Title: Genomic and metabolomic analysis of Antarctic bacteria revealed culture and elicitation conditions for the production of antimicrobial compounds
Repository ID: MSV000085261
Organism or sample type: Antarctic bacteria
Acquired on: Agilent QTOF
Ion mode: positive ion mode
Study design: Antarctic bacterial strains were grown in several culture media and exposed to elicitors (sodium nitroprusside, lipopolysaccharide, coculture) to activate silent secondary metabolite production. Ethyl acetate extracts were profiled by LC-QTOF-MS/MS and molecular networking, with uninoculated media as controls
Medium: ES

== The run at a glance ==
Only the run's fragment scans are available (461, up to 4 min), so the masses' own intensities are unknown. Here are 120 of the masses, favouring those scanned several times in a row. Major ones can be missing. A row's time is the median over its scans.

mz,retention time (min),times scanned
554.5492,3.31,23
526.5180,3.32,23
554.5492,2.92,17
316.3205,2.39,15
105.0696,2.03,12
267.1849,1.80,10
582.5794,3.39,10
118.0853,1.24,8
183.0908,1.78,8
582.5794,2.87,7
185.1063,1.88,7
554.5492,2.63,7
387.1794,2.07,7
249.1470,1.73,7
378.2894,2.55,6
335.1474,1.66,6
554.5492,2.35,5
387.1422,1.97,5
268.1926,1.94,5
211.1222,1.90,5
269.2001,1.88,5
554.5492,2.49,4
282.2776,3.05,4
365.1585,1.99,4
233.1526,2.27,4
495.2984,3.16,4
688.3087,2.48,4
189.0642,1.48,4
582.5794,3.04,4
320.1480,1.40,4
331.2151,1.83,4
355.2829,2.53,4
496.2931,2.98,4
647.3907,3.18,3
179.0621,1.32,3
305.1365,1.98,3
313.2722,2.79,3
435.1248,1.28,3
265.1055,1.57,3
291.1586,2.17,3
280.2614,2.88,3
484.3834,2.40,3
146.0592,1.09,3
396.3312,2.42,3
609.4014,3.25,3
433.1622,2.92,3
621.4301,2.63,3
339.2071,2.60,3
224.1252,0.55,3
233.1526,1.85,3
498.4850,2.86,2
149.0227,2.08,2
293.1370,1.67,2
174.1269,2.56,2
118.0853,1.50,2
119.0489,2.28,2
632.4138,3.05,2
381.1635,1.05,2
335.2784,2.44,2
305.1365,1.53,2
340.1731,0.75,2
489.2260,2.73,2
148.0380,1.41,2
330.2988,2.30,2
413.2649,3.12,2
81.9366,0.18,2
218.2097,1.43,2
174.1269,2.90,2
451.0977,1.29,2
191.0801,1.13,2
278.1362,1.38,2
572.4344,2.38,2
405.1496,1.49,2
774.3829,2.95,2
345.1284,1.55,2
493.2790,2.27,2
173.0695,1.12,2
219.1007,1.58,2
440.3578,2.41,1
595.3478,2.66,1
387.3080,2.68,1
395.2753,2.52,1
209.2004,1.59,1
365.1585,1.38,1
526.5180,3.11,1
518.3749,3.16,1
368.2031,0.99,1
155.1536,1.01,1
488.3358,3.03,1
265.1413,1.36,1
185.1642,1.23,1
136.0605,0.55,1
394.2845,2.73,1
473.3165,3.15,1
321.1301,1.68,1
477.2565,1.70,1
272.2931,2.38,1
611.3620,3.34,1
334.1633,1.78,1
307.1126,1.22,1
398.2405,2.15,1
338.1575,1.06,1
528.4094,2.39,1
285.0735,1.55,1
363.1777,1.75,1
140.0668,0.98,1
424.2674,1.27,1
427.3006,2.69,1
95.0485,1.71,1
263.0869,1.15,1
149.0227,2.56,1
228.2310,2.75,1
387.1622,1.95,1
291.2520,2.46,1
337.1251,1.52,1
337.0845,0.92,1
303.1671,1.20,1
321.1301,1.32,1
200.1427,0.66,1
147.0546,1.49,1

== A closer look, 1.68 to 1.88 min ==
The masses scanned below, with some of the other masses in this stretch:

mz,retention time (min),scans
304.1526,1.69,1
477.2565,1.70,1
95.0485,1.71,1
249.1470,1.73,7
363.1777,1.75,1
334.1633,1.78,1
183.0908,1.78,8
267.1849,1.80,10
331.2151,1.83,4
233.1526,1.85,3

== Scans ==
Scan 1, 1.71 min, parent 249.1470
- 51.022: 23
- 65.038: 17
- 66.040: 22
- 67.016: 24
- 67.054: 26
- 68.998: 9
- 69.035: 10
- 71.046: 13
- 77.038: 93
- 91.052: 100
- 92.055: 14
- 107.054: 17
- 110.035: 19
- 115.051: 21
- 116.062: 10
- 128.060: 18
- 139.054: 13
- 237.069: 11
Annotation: The ion is C15H21O3+. This scan alone may not settle the call. Some main peaks are unassigned, so the spectrum may be mixed.

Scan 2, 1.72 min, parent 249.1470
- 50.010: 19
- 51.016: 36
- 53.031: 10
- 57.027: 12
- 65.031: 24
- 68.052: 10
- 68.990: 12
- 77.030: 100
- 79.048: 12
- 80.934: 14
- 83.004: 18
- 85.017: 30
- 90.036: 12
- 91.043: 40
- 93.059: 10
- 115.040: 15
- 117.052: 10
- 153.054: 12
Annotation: The ion is C15H21O3+. This scan alone may not settle the call. Some main peaks are unassigned, so the spectrum may be mixed.

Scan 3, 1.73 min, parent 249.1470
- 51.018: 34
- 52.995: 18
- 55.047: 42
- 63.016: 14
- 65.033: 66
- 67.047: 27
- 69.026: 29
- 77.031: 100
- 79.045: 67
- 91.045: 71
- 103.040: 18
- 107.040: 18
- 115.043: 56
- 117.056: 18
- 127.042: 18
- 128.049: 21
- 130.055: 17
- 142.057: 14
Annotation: Ion formula probably C15H21O3+. This scan alone may not settle the call. Some main peaks are unassigned, so the spectrum may be mixed.

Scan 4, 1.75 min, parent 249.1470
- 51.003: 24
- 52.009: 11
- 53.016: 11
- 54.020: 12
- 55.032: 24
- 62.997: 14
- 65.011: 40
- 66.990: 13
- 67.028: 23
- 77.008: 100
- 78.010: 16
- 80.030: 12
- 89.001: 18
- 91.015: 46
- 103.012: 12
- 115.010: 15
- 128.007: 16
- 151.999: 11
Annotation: The ion is C15H21O3+. This scan alone may not settle the call. Some main peaks are unassigned, so the spectrum may be mixed.

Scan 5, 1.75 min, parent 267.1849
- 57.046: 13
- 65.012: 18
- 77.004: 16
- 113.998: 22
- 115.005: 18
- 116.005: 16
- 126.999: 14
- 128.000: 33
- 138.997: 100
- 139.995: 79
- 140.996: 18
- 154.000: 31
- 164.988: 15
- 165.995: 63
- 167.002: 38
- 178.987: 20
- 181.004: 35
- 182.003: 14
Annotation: Ion formula probably C18H23N2+. This scan alone may not settle the call. Some main peaks are unassigned, so the spectrum may be mixed.

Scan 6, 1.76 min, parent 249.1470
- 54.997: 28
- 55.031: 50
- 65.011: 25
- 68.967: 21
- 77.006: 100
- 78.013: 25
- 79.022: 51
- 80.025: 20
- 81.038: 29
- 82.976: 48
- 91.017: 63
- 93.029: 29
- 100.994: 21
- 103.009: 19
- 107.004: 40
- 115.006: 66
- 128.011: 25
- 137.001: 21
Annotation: The ion is C15H21O3+. This scan alone may not settle the call. Some main peaks are unassigned, so the spectrum may be mixed.

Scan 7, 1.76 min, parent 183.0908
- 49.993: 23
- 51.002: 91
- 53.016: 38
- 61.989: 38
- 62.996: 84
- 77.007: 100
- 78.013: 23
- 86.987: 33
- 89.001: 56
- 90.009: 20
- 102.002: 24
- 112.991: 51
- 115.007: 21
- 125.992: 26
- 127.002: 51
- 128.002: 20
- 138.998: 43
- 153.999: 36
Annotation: The ion is C12H11N2+. This scan alone may not settle the call. Some main peaks are unassigned, so the spectrum may be mixed.

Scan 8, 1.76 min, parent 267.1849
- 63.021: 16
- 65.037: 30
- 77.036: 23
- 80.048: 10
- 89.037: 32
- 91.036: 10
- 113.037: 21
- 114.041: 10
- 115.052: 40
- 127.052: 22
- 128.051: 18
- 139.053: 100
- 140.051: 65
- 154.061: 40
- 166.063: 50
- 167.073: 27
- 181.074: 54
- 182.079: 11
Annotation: Likely calcium adduct ion: CaC14H29NO+.

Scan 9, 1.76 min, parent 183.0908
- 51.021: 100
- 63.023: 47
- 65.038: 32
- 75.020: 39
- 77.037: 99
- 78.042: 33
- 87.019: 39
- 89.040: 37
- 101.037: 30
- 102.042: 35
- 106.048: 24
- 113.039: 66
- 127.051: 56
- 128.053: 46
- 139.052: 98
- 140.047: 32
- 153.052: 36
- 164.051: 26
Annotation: The ion is C12H11N2+. This scan alone may not settle the call. Some main peaks are unassigned, so the spectrum may be mixed.

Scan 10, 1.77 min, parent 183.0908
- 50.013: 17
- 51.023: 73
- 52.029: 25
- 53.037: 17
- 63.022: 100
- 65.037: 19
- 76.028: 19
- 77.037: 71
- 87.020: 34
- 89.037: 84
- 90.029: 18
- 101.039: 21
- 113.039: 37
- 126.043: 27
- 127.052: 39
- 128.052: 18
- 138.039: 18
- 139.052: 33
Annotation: Ion C12H11N2+, likely [M+H]+ of C12H10N2; structure open. This scan alone may not settle the call.
Candidates for C12H10N2 [M+H]+, with the chance of each: 5,10-dihydrophenazine, c1ccc2c(c1)Nc1ccccc1N2: 0.20 | other: 0.80
Assigned peaks: 113.039 = C9H5+ (loss of C3H6N2) | 101.039 = C8H5+ (loss of C4H6N2) | 89.037 = C7H5+ (loss of C5H6N2) | 77.037 = C6H5+ | 63.022 = C5H3+ | 53.037 = C4H5+ | 51.023 = C4H3+

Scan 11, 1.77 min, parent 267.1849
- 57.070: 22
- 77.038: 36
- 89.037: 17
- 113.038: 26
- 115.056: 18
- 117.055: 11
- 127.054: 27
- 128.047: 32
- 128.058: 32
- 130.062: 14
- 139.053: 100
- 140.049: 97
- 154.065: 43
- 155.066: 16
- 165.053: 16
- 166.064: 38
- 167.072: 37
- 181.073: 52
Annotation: Likely calcium adduct ion: CaC14H29NO+.

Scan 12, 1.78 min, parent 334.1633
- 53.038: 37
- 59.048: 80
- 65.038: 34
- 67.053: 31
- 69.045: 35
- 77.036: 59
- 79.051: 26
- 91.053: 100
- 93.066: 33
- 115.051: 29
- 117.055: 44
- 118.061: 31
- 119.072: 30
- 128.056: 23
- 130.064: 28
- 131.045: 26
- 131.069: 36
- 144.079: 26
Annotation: Ion formula probably C18H24NO5+. This scan alone may not settle the call.
Candidates for C18H23NO5 [M+H]+, with the chance of each: Seneciphylline, C=C1CC(=CC)C(=O)OC2CCN3CC=C(COC(=O)C1(C)O)C23: 0.18 | O=C(O)CON=C1CC2C1CC(CCC(O)c1ccccc1)C2O: 0.03 | other: 0.79
Assigned peaks: 144.079 = C10H10N+ | 131.069 = C6H11O3+ | 130.064 = C9H8N+ | 117.055 = C5H9O3+ | 91.053 = C7H7+ | 67.053 = C5H7+ | 65.038 = C5H5+ | 59.048 = C3H7O+ | 53.038 = C4H5+

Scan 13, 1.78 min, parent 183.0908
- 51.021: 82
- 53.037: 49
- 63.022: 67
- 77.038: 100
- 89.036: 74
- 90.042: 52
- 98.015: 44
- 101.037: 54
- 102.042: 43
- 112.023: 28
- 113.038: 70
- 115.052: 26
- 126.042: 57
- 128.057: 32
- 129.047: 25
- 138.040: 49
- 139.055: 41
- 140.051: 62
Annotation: The ion is C12H11N2+. This scan alone may not settle the call. Some main peaks are unassigned, so the spectrum may be mixed.

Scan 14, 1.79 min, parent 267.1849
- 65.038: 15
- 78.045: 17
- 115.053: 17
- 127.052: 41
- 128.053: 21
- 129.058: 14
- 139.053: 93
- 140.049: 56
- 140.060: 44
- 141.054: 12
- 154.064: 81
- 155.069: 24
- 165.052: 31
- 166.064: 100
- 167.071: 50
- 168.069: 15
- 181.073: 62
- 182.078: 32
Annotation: Likely calcium adduct ion: CaC14H29NO+.

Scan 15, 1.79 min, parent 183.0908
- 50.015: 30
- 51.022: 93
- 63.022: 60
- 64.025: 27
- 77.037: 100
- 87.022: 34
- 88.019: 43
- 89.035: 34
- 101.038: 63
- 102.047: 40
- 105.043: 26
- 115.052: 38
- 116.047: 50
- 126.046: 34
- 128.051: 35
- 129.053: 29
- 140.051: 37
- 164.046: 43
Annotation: Ion C12H11N2+, likely [M+H]+ of C12H10N2; structure open. This scan alone may not settle the call.
Candidates for C12H10N2 [M+H]+, with the chance of each: 5,10-dihydrophenazine, c1ccc2c(c1)Nc1ccccc1N2: 0.07 | 9H-carbazol-3-amine, Nc1ccc2[nH]c3ccccc3c2c1: 0.05 | other: 0.88
Assigned peaks: 140.051 = C10H6N+ (loss of C2H5N) | 105.043 = C6H5N2+ (loss of C6H6) | 101.038 = C8H5+ (loss of C4H6N2) | 77.037 = C6H5+ | 63.022 = C5H3+ | 51.022 = C4H3+

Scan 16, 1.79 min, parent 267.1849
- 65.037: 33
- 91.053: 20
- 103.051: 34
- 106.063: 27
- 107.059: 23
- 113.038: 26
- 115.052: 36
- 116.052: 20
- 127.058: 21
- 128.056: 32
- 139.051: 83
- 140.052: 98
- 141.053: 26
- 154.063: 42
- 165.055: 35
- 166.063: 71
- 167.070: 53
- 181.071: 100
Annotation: Likely calcium adduct ion: CaC14H29NO+.

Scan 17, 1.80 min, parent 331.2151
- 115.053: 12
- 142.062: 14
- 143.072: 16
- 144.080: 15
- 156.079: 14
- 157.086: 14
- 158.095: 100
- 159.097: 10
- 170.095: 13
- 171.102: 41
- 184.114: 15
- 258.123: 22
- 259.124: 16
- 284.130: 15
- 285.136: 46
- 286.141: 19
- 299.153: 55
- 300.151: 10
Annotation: Tentatively CN1C(=CC2=[N+](C)c3ccccc3C2(C)C)C(C)(C)c2ccccc21 (C23H27N2, [M]+). Some main peaks are unassigned, so the spectrum may be mixed.

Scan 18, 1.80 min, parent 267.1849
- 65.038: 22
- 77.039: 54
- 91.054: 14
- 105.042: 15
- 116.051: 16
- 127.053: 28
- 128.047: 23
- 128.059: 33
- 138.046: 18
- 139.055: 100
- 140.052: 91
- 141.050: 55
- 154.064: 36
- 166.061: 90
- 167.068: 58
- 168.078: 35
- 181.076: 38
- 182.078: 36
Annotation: Likely calcium adduct ion: CaC14H29NO+.

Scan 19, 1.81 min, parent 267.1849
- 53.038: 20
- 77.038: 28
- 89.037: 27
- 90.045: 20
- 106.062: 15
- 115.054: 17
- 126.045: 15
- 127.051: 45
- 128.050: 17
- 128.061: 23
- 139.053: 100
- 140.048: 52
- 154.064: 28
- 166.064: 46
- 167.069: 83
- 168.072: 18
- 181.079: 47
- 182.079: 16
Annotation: Likely calcium adduct ion: CaC14H29NO+.

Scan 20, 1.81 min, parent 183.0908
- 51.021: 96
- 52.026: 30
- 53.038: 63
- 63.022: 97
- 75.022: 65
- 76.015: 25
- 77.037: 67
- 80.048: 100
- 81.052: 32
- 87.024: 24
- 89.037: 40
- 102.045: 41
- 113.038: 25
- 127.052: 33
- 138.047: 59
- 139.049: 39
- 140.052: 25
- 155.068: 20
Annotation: Ion formula probably C12H11N2+.
Assigned peaks: 113.038 = C9H5+ (loss of C3H6N2) | 89.037 = C7H5+ (loss of C5H6N2) | 80.048 = C5H6N+ | 77.037 = C6H5+ | 63.022 = C5H3+ | 53.038 = C4H5+ | 51.021 = C4H3+

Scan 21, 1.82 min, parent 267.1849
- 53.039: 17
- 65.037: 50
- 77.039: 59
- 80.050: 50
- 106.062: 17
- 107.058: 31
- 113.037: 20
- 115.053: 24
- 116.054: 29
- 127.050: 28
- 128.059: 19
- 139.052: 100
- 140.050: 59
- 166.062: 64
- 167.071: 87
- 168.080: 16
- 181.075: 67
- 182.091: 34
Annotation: Likely calcium adduct ion: CaC14H29NO+.

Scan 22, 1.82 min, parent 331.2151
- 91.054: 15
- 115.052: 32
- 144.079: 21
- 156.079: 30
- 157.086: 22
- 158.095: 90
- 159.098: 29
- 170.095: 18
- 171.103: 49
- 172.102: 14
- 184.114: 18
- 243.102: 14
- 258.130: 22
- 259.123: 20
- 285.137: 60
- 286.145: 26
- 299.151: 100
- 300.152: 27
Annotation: Ion formula probably C23H27N2+.

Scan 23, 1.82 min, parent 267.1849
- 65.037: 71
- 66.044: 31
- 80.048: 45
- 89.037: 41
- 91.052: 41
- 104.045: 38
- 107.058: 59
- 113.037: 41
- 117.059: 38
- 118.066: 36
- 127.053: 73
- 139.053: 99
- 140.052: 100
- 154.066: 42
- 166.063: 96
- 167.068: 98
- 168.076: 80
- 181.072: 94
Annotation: Likely calcium adduct ion: CaC14H29NO+.

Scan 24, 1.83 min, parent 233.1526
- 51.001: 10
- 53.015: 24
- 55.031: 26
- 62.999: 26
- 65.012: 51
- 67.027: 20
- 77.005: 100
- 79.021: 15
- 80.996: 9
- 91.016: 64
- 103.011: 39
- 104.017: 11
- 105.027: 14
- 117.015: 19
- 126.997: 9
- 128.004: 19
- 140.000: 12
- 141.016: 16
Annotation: Ion formula probably C15H21O2+. This scan alone may not settle the call. Some main peaks are unassigned, so the spectrum may be mixed.

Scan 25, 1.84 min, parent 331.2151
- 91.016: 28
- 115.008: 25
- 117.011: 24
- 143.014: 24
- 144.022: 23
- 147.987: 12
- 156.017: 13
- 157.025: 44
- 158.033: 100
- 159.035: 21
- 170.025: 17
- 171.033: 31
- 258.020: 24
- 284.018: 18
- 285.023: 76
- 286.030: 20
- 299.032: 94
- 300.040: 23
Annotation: Ion formula probably C23H27N2+. This scan alone may not settle the call. Some main peaks are unassigned, so the spectrum may be mixed.

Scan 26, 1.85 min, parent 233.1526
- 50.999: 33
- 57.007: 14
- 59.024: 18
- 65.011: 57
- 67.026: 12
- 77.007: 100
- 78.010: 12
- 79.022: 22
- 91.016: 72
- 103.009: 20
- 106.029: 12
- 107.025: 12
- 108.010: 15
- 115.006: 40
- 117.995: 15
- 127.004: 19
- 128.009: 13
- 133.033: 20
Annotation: Ion formula probably C15H21O2+. This scan alone may not settle the call. Some main peaks are unassigned, so the spectrum may be mixed.

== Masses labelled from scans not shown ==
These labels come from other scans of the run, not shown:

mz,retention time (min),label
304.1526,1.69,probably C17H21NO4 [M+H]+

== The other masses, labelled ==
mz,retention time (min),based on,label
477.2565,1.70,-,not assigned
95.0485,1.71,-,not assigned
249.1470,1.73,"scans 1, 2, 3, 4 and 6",probably C15H21O3+ (the spectrum may be mixed)
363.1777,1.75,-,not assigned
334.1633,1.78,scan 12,tentatively C18H24NO5+
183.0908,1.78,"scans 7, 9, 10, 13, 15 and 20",probably C12H10N2 [M+H]+
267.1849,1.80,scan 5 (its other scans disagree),tentatively C18H23N2+ (the spectrum may be mixed)
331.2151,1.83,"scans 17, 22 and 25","tentatively CN1C(=CC2=[N+](C)c3ccccc3C2(C)C)C(C)(C)c2ccccc21, C23H27N2 [M]+ (the spectrum may be mixed), usually a lab contaminant"
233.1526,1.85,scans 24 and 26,tentatively C15H21O2+ (the spectrum may be mixed)